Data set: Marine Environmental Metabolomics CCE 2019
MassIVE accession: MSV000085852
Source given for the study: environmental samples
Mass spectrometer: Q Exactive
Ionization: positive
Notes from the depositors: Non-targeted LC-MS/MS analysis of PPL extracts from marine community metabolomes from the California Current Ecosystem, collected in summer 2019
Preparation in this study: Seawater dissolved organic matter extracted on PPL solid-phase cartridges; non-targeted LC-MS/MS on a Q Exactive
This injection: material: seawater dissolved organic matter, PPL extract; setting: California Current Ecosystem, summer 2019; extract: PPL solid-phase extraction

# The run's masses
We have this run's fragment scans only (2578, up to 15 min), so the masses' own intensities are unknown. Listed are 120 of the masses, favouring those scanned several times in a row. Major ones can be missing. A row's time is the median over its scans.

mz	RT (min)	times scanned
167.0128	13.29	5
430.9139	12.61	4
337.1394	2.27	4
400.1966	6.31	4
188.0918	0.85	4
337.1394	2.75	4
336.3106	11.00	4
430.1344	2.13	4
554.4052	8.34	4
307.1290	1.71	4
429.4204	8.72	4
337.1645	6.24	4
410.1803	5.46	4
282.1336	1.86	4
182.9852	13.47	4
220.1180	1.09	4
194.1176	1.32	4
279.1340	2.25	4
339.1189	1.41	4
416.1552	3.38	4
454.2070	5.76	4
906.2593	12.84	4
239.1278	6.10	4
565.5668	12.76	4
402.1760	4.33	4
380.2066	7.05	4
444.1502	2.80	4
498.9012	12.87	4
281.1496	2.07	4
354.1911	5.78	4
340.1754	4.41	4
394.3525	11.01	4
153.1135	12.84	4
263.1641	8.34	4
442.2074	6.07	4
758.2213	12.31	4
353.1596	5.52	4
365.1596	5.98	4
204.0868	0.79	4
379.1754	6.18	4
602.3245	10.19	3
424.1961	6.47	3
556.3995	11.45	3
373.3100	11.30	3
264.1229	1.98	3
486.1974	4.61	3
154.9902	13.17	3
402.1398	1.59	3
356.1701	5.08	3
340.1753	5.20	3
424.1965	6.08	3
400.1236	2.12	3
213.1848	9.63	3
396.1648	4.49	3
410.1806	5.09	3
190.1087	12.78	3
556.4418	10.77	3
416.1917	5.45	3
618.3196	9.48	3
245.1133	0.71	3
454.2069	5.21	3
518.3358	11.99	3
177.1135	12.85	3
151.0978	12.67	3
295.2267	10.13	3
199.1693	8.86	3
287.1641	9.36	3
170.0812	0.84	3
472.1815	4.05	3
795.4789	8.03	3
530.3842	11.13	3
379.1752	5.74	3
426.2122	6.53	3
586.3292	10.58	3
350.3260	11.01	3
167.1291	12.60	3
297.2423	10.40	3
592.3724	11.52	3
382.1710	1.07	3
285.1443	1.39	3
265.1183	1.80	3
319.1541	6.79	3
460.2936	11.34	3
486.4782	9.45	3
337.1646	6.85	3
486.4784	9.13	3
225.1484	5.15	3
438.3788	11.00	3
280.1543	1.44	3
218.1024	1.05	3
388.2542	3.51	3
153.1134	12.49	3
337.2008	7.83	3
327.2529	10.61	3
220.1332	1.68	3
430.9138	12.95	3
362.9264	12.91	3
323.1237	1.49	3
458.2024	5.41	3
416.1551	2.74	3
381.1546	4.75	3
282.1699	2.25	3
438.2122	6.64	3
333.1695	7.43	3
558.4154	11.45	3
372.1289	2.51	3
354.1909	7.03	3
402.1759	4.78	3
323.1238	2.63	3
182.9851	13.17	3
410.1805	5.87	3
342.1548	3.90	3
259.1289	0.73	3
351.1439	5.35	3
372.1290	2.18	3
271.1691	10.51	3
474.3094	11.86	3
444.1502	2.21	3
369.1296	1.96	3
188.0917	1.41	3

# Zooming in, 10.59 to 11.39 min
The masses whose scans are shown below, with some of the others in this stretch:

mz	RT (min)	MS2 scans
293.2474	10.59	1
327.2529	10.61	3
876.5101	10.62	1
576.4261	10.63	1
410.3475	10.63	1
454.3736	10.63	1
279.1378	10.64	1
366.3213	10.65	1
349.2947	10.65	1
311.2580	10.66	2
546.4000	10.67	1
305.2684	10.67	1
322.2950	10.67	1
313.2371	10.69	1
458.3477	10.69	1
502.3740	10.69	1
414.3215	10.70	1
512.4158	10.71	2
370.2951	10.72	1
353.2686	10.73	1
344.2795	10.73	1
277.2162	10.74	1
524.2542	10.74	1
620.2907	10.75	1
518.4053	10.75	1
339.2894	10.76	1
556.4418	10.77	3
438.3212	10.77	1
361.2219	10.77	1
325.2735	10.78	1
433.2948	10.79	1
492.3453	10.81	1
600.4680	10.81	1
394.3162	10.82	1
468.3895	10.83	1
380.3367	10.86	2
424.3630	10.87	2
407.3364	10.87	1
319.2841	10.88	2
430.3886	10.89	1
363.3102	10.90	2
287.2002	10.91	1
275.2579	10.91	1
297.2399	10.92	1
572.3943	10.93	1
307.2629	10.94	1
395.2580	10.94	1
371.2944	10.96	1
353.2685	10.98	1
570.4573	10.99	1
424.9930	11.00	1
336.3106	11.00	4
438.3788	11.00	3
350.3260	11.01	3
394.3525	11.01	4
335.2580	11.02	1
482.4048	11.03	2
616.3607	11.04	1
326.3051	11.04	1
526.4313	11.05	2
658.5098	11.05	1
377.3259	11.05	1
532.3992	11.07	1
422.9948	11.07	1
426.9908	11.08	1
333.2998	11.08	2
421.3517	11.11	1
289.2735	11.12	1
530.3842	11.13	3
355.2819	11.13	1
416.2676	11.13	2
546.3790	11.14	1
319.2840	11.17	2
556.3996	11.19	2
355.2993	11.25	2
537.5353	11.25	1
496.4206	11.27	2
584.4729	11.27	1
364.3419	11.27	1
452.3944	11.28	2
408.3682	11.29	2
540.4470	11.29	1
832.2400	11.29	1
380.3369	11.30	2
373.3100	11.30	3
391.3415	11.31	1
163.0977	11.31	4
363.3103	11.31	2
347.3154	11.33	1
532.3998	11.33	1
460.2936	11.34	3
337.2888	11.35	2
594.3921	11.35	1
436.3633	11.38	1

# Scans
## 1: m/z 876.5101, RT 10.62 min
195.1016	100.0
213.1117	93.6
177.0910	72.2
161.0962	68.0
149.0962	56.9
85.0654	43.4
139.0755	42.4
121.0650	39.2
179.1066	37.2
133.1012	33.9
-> Tentatively CC1=CC(C)CC2(C)CCC(O2)C23CCC(C)(CC(O2)C2OC(C)(CC2=O)C2OC4(CCCC(O4)C(C)C(=O)OC4CC(C5(O)OCCC(C)C5O)OC4C=C1)CCC2O)O3 or a related isomer (C47H70O14, [M+NH4]+).

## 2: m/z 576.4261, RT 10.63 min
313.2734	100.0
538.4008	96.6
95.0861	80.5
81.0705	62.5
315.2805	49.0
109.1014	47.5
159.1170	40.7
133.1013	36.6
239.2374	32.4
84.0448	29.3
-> Composition C34H58NO6+; not identified further.

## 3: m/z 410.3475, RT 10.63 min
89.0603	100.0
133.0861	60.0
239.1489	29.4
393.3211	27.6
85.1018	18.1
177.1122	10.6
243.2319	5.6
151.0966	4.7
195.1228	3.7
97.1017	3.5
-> Tentatively 2-[2-[2-[2-(2-undecoxyethoxy)ethoxy]ethoxy]ethoxy]ethanol, CCCCCCCCCCCOCCOCCOCCOCCOCCO or a related isomer (C21H44O6, [M+NH4]+). Likely class: Organooxygen compounds.

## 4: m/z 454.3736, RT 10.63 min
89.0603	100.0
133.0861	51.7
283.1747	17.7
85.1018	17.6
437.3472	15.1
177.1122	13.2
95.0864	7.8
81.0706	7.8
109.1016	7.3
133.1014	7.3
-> Tentatively CCCCCCCCCCCOCCOCCOCCOCCOCCOCCO or a related isomer (C23H48O7, [M+NH4]+). Likely class: Organooxygen compounds.

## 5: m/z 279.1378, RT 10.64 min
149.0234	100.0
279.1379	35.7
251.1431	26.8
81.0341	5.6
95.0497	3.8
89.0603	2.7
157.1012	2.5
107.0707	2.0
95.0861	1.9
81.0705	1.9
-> Best ion formula, uncertain: C19H19O2+. Some main peaks are unassigned, so the spectrum may be mixed.

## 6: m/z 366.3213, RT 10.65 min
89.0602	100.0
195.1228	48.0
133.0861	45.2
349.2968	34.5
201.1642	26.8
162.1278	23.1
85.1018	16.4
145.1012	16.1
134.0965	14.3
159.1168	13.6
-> Composition C19H44NO5+; not identified further. Likely class: Organooxygen compounds.

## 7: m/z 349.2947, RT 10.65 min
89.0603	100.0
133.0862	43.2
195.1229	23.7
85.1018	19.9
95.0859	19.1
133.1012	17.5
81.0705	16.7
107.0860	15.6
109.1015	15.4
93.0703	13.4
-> Tentatively 2-[2-[2-(2-undecoxyethoxy)ethoxy]ethoxy]ethanol, CCCCCCCCCCCOCCOCCOCCOCCO or a related isomer (C19H40O5, [M+H]+). Likely class: Organooxygen compounds.

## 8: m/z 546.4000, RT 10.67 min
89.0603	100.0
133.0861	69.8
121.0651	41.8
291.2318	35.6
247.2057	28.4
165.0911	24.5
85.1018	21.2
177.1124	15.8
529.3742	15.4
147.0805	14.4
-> Tentatively CCCCCCCCCc1ccc(OCCOCCOCCOCCOCCOCCOCCO)cc1 or a related isomer (C29H52O8, [M+NH4]+). Likely class: Benzene and substituted derivatives.
Ranked candidates for C29H52O8 [M+NH4]+:
0.22 CCCCCCCCCc1ccc(OCCOCCOCCOCCOCCOCCOCCO)cc1
0.18 CCCCCCC(C)(C)c1ccc(OCCOCCOCCOCCOCCOCCOCCO)cc1
0.60 other

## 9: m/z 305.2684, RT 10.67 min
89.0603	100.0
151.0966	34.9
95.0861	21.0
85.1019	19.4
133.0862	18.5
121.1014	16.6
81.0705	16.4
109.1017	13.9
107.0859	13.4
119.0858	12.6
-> Tentatively 2-[2-(2-undecoxyethoxy)ethoxy]ethanol, CCCCCCCCCCCOCCOCCOCCO or a related isomer (C17H36O4, [M+H]+). Likely class: Organooxygen compounds. This scan alone may not settle the call.

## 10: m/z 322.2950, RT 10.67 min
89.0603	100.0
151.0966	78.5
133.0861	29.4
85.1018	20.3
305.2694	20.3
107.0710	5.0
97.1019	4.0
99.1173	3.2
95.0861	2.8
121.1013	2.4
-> Comes out with scan 9, and together they fit one molecule, C17H36O4, as [M+H]+ there and [M+NH4]+ here. Tentatively 2-[2-(2-undecoxyethoxy)ethoxy]ethanol, CCCCCCCCCCCOCCOCCOCCO or a related isomer (C17H36O4, [M+NH4]+). Likely class: Organooxygen compounds.

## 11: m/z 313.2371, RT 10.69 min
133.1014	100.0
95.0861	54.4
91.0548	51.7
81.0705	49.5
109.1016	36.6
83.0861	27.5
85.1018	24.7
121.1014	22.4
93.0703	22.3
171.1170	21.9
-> C18H33O4+; most likely C18H32O4 as [M+H]+. No structure assigned.

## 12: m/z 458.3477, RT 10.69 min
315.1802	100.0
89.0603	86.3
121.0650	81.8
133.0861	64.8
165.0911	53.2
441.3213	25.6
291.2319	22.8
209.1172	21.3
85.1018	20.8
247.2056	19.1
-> C25H48NO6+; most likely C25H44O6 as [M+NH4]+. No structure assigned. Likely class: Benzene and substituted derivatives.
Ranked candidates for C25H44O6 [M+NH4]+:
0.28 CCCCCCC(C)(C)c1ccc(OCCOCCOCCOCCOCCO)cc1
0.14 CCCCCCCCCc1ccc(OCCOCCOCCOCCOCCO)cc1
0.58 other

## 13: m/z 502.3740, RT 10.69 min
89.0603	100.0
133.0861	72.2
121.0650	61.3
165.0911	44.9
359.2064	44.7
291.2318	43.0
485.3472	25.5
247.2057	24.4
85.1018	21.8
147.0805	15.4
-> C27H52NO7+; most likely C27H48O7 as [M+NH4]+. No structure assigned. Likely class: Benzene and substituted derivatives.
Ranked candidates for C27H48O7 [M+NH4]+:
0.21 CCCCCCC(C)(C)c1ccc(OCCOCCOCCOCCOCCOCCO)cc1
0.14 CCCCCCCCCc1ccc(OCCOCCOCCOCCOCCOCCO)cc1
0.65 other

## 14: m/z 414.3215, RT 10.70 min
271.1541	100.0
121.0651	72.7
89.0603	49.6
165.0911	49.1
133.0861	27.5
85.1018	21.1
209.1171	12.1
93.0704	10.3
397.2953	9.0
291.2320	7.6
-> C23H44NO5+; most likely C23H40O5 as [M+NH4]+. No structure assigned.

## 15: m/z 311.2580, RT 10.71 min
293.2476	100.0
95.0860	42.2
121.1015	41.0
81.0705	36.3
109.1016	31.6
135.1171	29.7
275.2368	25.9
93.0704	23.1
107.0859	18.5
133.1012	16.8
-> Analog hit: FA 20:2 | [M+H]+ | delta +1.9793 | +O -CH2. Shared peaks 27, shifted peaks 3. Ion C19H35O3+, neutral C19H34O3. The formula is firmer than the structure.

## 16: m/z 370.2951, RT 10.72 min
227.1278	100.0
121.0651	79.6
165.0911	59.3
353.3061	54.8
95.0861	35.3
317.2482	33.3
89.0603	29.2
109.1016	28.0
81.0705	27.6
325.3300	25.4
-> C21H40NO4+; most likely C21H36O4 as [M+NH4]+. No structure assigned.

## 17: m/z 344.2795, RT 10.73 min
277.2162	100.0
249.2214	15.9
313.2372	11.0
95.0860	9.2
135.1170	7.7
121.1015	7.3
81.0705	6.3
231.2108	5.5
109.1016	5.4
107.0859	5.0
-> Composition C19H38NO4+; not identified further.

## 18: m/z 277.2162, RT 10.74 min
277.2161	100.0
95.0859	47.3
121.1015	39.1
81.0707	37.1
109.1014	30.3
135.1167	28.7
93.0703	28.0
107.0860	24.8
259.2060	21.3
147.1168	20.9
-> Composition C18H29O2+; not identified further. This scan alone may not settle the call.

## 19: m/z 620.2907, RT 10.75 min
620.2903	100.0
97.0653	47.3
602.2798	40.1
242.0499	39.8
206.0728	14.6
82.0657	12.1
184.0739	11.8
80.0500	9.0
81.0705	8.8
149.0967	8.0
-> Best formula C32H47NO7P2 as [M+H]+; not identified further.

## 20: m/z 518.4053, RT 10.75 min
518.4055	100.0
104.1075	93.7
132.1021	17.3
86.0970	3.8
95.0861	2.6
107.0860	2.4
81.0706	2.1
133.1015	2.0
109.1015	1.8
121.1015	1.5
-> Composition C28H56NO7+; not identified further.

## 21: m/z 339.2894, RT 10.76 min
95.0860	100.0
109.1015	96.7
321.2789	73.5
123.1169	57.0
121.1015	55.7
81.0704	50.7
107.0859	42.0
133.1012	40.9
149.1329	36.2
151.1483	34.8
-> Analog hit: FA 20:2 | [M+H]+ | delta +30.0106 | +CH2O. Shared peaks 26, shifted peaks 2. That gives C21H38O3 ([M+H]+). The scaffold is a hypothesis.

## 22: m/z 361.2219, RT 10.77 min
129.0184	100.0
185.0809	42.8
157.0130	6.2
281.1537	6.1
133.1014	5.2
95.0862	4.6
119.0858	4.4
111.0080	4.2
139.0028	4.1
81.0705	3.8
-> [M+H]+ of C18H32O7: Tributyl citrate, CCCCOC(=O)CC(O)(CC(=O)OCCCC)C(=O)OCCCC, or an isomer much like it. Likely class: Carboxylic acids and derivatives.
Ranked candidates for C18H32O7 [M+H]+:
0.29 Tributyl citrate, CCCCOC(=O)CC(O)(CC(=O)OCCCC)C(=O)OCCCC
0.04 tris(2-methylpropyl) 2-hydroxypropane-1,2,3-tricarboxylate, CC(C)COC(=O)CC(O)(CC(=O)OCC(C)C)C(=O)OCC(C)C
0.67 other

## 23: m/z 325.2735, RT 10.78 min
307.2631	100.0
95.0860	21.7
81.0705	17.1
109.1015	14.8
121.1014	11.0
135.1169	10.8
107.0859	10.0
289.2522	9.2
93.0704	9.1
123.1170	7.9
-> Composition C20H37O3+; not identified further.

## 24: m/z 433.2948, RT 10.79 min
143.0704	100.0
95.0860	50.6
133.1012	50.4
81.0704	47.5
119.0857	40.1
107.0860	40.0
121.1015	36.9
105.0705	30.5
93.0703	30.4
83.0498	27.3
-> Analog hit: 5-[5-(acetyloxymethyl)-1,2,4a-trimethyl-7-oxo-3,4,8,8a-tetrahydro-2H-naphthalen-1-yl]-3-methylpentanoic acid | CC(=O)OCC1=CC(=O)CC2C1(C)CCC(C)C2(C)CCC(C)CC(=O)O | [M+H]+ | delta +54.0470 | +C4H6. 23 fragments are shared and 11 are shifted. Likely C26H40O5, observed as [M+H]+. The link is tentative.

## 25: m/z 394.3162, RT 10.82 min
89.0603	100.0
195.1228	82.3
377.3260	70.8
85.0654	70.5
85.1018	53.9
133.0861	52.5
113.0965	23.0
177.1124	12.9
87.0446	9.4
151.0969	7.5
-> C20H44NO6+; most likely C20H40O6 as [M+NH4]+. No structure assigned.

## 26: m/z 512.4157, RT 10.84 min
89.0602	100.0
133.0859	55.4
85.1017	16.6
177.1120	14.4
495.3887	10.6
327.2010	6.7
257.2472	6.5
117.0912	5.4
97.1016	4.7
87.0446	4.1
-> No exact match. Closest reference: Polidocanol, CCCCCCCCCCCCOCCOCCOCCOCCOCCOCCOCCOCCOCCO ([M+NH4]+ 600.4681), shifted by -88.0524 (-C4H8O2). (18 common, 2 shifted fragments) That gives C26H54O8 ([M+NH4]+). The scaffold is a hypothesis.

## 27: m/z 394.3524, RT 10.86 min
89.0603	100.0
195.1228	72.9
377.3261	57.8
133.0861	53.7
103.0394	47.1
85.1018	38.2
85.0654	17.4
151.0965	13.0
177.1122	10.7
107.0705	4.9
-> C21H48NO5+; most likely C21H44O5 as [M+NH4]+. No structure assigned. Likely class: Organooxygen compounds.
Ranked candidates for C21H44O5 [M+NH4]+:
0.39 2-[2-[2-(2-tridecoxyethoxy)ethoxy]ethoxy]ethanol, CCCCCCCCCCCCCOCCOCCOCCOCCO
0.11 2-[2-[2-[2-(11-methyldodecoxy)ethoxy]ethoxy]ethoxy]ethanol, CC(C)CCCCCCCCCCOCCOCCOCCOCCO
0.03 CCCCCCCCCC(C)CCOCCOCCOCCOCCO (in silico)
0.47 other

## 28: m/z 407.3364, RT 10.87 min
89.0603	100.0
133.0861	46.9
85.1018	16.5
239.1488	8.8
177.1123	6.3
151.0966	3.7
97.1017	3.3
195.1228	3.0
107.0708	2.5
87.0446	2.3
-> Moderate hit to Laureth-5, CCCCCCCCCCCCOCCOCCOCCOCCOCCO; C22H46O6 as [M+H]+. The formula is firmer than the structure. The spectrum does not place double bonds or branches. Compound class: Organooxygen compounds.

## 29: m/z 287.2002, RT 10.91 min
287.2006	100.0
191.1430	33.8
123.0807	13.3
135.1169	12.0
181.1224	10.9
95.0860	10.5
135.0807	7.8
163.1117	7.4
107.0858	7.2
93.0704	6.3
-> Composition C19H27O2+; not identified further.

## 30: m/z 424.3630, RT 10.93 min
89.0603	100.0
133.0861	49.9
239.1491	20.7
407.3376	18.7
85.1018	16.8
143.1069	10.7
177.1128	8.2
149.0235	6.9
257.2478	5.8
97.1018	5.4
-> Elutes with scan 28, and together they fit one molecule, C22H46O6, as [M+H]+ there and [M+NH4]+ here. [M+NH4]+ of C22H46O6; probably Laureth-5, CCCCCCCCCCCCOCCOCCOCCOCCOCCO or a near isomer. Likely class: Organooxygen compounds.

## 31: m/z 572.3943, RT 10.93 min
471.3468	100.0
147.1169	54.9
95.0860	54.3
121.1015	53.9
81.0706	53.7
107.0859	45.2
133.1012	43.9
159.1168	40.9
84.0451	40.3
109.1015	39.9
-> Composition C34H54NO6+; not identified further.

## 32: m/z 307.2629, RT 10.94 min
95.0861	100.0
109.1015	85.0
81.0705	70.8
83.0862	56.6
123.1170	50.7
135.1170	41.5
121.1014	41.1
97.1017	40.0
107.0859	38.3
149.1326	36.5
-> Composition C20H35O2+; not identified further.

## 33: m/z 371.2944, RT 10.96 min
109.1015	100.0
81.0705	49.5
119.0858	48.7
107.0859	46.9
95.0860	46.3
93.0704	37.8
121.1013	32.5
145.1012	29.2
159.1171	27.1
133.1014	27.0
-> Composition C25H39O2+; not identified further.

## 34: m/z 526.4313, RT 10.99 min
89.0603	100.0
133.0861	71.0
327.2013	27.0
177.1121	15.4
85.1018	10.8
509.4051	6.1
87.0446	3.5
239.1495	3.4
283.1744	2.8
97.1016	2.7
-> C27H60NO8+; most likely C27H56O8 as [M+NH4]+. No structure assigned. Likely class: Organooxygen compounds.
Ranked candidates for C27H56O8 [M+NH4]+:
0.19 CCCCCCCCCCCCCOCCOCCOCCOCCOCCOCCOCCO
0.10 CCCCCCCCCCCC(C)OCCOCCOCCOCCOCCOCCOCCO (in silico)
0.71 other

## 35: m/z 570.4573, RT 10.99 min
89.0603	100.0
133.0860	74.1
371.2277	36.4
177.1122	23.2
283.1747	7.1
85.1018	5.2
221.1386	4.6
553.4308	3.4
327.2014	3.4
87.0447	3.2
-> C29H64NO9+; most likely C29H60O9 as [M+NH4]+. No structure assigned. Likely class: Organooxygen compounds.
Ranked candidates for C29H60O9 [M+NH4]+:
0.26 CCCCCCCCCCCC(C)OCCOCCOCCOCCOCCOCCOCCOCCO
0.14 CCCCCCCCCCCCCOCCOCCOCCOCCOCCOCCOCCOCCO
0.04 CCCCCCCCCCC(CC)OCCOCCOCCOCCOCCOCCOCCOCCO (in silico)
0.03 CCCCCCC(CCCCCC)OCCOCCOCCOCCOCCOCCOCCOCCO (in silico)
0.53 other

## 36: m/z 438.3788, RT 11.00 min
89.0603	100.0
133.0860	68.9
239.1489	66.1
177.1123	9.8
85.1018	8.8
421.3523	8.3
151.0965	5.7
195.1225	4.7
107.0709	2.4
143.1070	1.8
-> C23H52NO6+; most likely C23H48O6 as [M+NH4]+. No structure assigned. Likely class: Organooxygen compounds.
Ranked candidates for C23H48O6 [M+NH4]+:
0.22 2-[2-[2-[2-(2-tridecoxyethoxy)ethoxy]ethoxy]ethoxy]ethanol, CCCCCCCCCCCCCOCCOCCOCCOCCOCCO
0.05 CCCCCCCCCCCC(C)OCCOCCOCCOCCOCCO (in silico)
0.73 other

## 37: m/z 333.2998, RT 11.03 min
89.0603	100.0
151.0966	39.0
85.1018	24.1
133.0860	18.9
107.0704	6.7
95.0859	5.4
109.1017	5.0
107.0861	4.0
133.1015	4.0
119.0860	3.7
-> C19H41O4+; most likely C19H40O4 as [M+H]+. No structure assigned. Likely class: Organooxygen compounds.
Ranked candidates for C19H40O4 [M+H]+:
0.51 2-[2-(2-tridecoxyethoxy)ethoxy]ethanol, CCCCCCCCCCCCCOCCOCCOCCO
0.49 other

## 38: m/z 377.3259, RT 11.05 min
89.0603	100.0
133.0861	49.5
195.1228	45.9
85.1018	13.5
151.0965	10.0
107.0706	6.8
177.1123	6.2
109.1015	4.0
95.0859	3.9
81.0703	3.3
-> Elutes with scan 27, and the two masses fit one molecule, C21H44O5, as [M+NH4]+ there and [M+H]+ here. Tentatively 2-[2-[2-(2-tridecoxyethoxy)ethoxy]ethoxy]ethanol, CCCCCCCCCCCCCOCCOCCOCCOCCO or a related isomer (C21H44O5, [M+H]+). Likely class: Organooxygen compounds.

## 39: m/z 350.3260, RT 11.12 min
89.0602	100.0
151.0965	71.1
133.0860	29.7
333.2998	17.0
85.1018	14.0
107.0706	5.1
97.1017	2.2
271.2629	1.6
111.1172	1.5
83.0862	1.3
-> Comes out with scan 37, and the two masses fit one molecule, C19H40O4, as [M+H]+ there and [M+NH4]+ here. So this ion is probably C19H44NO4+.
Ranked candidates for C19H40O4 [M+NH4]+:
0.53 2-[2-(2-tridecoxyethoxy)ethoxy]ethanol, CCCCCCCCCCCCCOCCOCCOCCO
0.47 other

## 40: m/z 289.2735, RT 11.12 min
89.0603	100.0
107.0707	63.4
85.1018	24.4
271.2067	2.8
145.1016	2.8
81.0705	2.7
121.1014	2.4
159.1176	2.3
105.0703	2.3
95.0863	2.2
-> C17H37O3+; most likely C17H36O3 as [M+H]+. No structure assigned.

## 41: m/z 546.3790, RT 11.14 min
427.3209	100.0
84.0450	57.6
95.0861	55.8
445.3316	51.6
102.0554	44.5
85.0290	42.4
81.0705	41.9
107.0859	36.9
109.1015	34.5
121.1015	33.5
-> Composition C32H52NO6+; not identified further.

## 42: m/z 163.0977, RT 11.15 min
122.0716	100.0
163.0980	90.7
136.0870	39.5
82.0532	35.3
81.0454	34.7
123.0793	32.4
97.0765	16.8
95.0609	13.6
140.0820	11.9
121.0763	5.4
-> Composition C8H11N4+; not identified further.

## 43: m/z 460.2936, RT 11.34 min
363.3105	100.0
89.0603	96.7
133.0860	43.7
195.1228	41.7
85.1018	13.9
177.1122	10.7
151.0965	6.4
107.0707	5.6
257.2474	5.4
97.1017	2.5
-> [M+NH4]+ of C20H42O8S; probably CCCCCCCCCCCCOCCOCCOCCOCCOS(=O)(=O)O or a near isomer. Likely class: Organic sulfuric acids and derivatives.

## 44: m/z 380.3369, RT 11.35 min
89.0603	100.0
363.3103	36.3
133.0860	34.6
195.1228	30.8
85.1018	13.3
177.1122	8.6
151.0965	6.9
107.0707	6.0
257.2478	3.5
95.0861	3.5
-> [M+NH4]+ of C20H42O5; probably 3,6,9,12-Tetraoxatetracosan-1-ol, CCCCCCCCCCCCOCCOCCOCCOCCO or a near isomer. Likely class: Organooxygen compounds.

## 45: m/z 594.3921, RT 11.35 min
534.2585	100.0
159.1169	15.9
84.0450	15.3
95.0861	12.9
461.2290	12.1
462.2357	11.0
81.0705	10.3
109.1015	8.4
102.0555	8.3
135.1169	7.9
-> Fragments with one fitting formula: 159.1169 C12H15+, 109.1015 C8H13+, 95.0861 C7H11+, 84.0450 C4H6NO+, 81.0705 C6H9+. Commonly read as 84.0450 (glutamate or glutamine fragment), though other structures fit.

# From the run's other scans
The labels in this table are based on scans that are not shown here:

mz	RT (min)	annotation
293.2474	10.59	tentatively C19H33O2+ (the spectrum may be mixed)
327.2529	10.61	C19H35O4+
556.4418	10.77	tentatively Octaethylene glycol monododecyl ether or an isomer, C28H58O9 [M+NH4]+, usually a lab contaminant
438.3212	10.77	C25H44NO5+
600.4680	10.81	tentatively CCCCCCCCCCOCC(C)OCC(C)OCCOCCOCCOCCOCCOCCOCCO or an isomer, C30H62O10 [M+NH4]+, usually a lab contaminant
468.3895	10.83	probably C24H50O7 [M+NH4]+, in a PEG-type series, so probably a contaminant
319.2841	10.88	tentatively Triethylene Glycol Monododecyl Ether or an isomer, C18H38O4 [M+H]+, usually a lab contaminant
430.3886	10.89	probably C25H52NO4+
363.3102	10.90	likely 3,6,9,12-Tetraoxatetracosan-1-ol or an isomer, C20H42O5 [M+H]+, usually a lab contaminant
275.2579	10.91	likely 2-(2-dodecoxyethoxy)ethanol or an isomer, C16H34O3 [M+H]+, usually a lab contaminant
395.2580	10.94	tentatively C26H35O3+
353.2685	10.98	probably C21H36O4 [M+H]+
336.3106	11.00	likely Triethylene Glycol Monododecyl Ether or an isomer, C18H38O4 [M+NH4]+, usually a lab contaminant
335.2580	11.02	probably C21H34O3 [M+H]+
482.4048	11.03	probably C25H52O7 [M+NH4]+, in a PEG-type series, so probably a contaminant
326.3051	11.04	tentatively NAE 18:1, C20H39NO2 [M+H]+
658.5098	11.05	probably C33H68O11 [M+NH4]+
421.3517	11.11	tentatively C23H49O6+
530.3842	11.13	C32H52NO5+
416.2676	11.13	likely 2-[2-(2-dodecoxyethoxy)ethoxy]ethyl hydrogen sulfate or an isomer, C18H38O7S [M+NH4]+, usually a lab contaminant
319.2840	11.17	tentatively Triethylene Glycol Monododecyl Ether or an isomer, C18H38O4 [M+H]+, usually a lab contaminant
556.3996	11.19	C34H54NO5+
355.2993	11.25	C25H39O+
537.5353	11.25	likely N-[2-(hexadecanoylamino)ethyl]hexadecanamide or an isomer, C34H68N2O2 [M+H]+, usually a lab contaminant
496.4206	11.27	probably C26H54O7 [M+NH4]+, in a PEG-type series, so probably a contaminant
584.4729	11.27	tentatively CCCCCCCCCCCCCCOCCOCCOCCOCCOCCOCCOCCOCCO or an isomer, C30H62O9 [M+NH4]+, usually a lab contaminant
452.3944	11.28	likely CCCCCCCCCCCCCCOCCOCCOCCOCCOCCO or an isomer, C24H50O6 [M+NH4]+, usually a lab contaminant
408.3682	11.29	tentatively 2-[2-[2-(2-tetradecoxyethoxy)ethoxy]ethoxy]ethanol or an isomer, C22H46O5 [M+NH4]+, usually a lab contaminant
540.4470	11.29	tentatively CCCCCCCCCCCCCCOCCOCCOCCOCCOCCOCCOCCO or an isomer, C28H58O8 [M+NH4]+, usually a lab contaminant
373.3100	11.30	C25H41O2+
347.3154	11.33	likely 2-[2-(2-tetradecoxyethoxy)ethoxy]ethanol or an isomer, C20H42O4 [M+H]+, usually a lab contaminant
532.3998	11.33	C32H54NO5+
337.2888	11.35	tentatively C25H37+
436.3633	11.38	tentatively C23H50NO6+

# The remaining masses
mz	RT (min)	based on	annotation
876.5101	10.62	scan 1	tentatively CC1=CC(C)CC2(C)CCC(O2)C23CCC(C)(CC(O2)C2OC(C)(CC2=O)C2OC4(CCCC(O4)C(C)C(=O)OC4CC(C5(O)OCCC(C)C5O)OC4C=C1)CCC2O)O3 or an isomer, C47H70O14 [M+NH4]+
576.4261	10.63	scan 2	C34H58NO6+
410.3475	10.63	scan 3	tentatively 2-[2-[2-[2-(2-undecoxyethoxy)ethoxy]ethoxy]ethoxy]ethanol or an isomer, C21H44O6 [M+NH4]+, usually a lab contaminant
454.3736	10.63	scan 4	tentatively CCCCCCCCCCCOCCOCCOCCOCCOCCOCCO or an isomer, C23H48O7 [M+NH4]+, usually a lab contaminant
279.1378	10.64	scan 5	tentatively C19H19O2+ (the spectrum may be mixed)
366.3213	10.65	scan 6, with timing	probably [M+NH4]+ of the molecule that gives 349.2947 (C19H40O5), usually a lab contaminant
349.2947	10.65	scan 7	tentatively 2-[2-[2-(2-undecoxyethoxy)ethoxy]ethoxy]ethanol or an isomer, C19H40O5 [M+H]+, usually a lab contaminant
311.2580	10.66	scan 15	probably C19H34O3 [M+H]+
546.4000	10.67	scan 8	tentatively CCCCCCCCCc1ccc(OCCOCCOCCOCCOCCOCCOCCO)cc1 or an isomer, C29H52O8 [M+NH4]+, usually a lab contaminant
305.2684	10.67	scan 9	tentatively 2-[2-(2-undecoxyethoxy)ethoxy]ethanol or an isomer, C17H36O4 [M+H]+, usually a lab contaminant
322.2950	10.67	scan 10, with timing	probably [M+NH4]+ of the molecule that gives 305.2684 (tentatively 2-[2-(2-undecoxyethoxy)ethoxy]ethanol or an isomer), usually a lab contaminant
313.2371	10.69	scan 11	probably C18H32O4 [M+H]+
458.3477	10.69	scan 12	probably C25H44O6 [M+NH4]+, in a PEG-type series, so probably a contaminant
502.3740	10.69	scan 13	probably C27H48O7 [M+NH4]+, in a PEG-type series, so probably a contaminant
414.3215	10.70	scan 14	probably C23H40O5 [M+NH4]+, in a PEG-type series, so probably a contaminant
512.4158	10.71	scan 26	probably C26H54O8 [M+NH4]+, in a PEG-type series, so probably a contaminant
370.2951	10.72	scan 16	probably C21H36O4 [M+NH4]+, in a PEG-type series, so probably a contaminant
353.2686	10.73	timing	probably [M+H]+ of the molecule that gives 370.2951 (C21H36O4), in a PEG-type series, so probably a contaminant
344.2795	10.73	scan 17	C19H38NO4+
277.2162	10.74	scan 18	probably C18H29O2+
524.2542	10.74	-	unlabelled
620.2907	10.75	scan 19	probably C32H47NO7P2 [M+H]+
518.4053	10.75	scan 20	C28H56NO7+
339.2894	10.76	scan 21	probably C21H38O3 [M+H]+
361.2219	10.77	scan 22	Tributyl citrate or an isomer, C18H32O7 [M+H]+, usually a lab contaminant
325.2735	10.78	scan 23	C20H37O3+
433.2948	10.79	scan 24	probably C26H40O5 [M+H]+
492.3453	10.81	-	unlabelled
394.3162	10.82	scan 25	probably C20H40O6 [M+NH4]+
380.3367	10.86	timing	probably [M+NH4]+ of the molecule that gives 363.3102 (likely 3,6,9,12-Tetraoxatetracosan-1-ol or an isomer), usually a lab contaminant
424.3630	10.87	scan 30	likely Laureth-5 or an isomer, C22H46O6 [M+NH4]+, usually a lab contaminant
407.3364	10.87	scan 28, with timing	probably [M+H]+ of the molecule that gives 424.3630 (likely Laureth-5 or an isomer), usually a lab contaminant
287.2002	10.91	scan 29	C19H27O2+
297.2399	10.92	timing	probably [M+Na]+ of the molecule that gives 275.2579 (likely 2-(2-dodecoxyethoxy)ethanol or an isomer), usually a lab contaminant
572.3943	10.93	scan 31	C34H54NO6+
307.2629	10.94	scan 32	C20H35O2+
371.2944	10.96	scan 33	C25H39O2+
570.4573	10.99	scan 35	probably C29H60O9 [M+NH4]+, in a PEG-type series, so probably a contaminant
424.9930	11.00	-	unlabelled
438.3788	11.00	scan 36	probably C23H48O6 [M+NH4]+, in a PEG-type series, so probably a contaminant
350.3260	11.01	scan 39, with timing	probably [M+NH4]+ of the molecule that gives 333.2998 (C19H40O4)
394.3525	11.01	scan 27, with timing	probably [M+NH4]+ of the molecule that gives 377.3259 (C21H44O5), usually a lab contaminant
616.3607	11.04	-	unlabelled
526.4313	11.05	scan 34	probably C27H56O8 [M+NH4]+, in a PEG-type series, so probably a contaminant
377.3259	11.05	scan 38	tentatively 2-[2-[2-(2-tridecoxyethoxy)ethoxy]ethoxy]ethanol or an isomer, C21H44O5 [M+H]+, usually a lab contaminant
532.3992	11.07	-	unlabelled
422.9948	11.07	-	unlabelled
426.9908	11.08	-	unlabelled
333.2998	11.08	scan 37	probably C19H40O4 [M+H]+
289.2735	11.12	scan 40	probably C17H36O3 [M+H]+
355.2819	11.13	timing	probably [M+Na]+ of the molecule that gives 333.2998 (C19H40O4)
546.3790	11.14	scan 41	C32H52NO6+
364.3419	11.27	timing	probably [M+NH4]+ of the molecule that gives 347.3154 (likely 2-[2-(2-tetradecoxyethoxy)ethoxy]ethanol or an isomer), usually a lab contaminant
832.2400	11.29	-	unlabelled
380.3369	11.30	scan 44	likely 3,6,9,12-Tetraoxatetracosan-1-ol or an isomer, C20H42O5 [M+NH4]+, usually a lab contaminant
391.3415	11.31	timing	probably [M+H]+ of the molecule that gives 408.3682 (C22H46O5), usually a lab contaminant
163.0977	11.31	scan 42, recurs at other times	C8H11N4+ (perhaps background, or a peak's tail)
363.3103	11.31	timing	probably [M+H]+ of the molecule that gives 380.3369 (likely 3,6,9,12-Tetraoxatetracosan-1-ol or an isomer), usually a lab contaminant
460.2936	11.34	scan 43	likely CCCCCCCCCCCCOCCOCCOCCOCCOS(=O)(=O)O or an isomer, C20H42O8S [M+NH4]+, usually a lab contaminant
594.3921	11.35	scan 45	unlabelled

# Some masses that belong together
- At 10.65 min, 2 masses probably come from one molecule, tentatively 2-[2-[2-(2-undecoxyethoxy)ethoxy]ethoxy]ethanol or an isomer (C19H40O5), usually a lab contaminant: 349.2947 [M+H]+ and 366.3213 [M+NH4]+.
- At 10.67 min, 2 masses probably come from one molecule, tentatively 2-[2-(2-undecoxyethoxy)ethoxy]ethanol or an isomer (C17H36O4), usually a lab contaminant: 305.2684 [M+H]+ and 322.2950 [M+NH4]+.
- At 10.72 min, 2 masses probably come from one molecule, C21H36O4, in a PEG-type series, so probably a contaminant: 370.2951 [M+NH4]+ and 353.2686 [M+H]+.
- At 10.87 min, 2 masses probably come from one molecule, likely Laureth-5 or an isomer (C22H46O6), usually a lab contaminant: 424.3630 [M+NH4]+ and 407.3364 [M+H]+.
- At 10.90 min, 2 masses probably come from one molecule, likely 3,6,9,12-Tetraoxatetracosan-1-ol or an isomer (C20H42O5), usually a lab contaminant: 363.3102 [M+H]+ and 380.3367 [M+NH4]+.
- At 10.91 min, 2 masses probably come from one molecule, likely 2-(2-dodecoxyethoxy)ethanol or an isomer (C16H34O3), usually a lab contaminant: 275.2579 [M+H]+ and 297.2399 [M+Na]+.
- At 11.05 min, 2 masses probably come from one molecule, tentatively 2-[2-[2-(2-tridecoxyethoxy)ethoxy]ethoxy]ethanol or an isomer (C21H44O5), usually a lab contaminant: 377.3259 [M+H]+ and 394.3525 [M+NH4]+.
- At 11.08 min, 3 masses probably come from one molecule, C19H40O4: 333.2998 [M+H]+, 355.2819 [M+Na]+ and 350.3260 [M+NH4]+.
- At 11.29 min, 2 masses probably come from one molecule, tentatively 2-[2-[2-(2-tetradecoxyethoxy)ethoxy]ethoxy]ethanol or an isomer (C22H46O5), usually a lab contaminant: 408.3682 [M+NH4]+ and 391.3415 [M+H]+.
- At 11.30 min, 2 masses probably come from one molecule, likely 3,6,9,12-Tetraoxatetracosan-1-ol or an isomer (C20H42O5), usually a lab contaminant: 380.3369 [M+NH4]+ and 363.3103 [M+H]+.
- At 11.33 min, 2 masses probably come from one molecule, likely 2-[2-(2-tetradecoxyethoxy)ethoxy]ethanol or an isomer (C20H42O4), usually a lab contaminant: 347.3154 [M+H]+ and 364.3419 [M+NH4]+.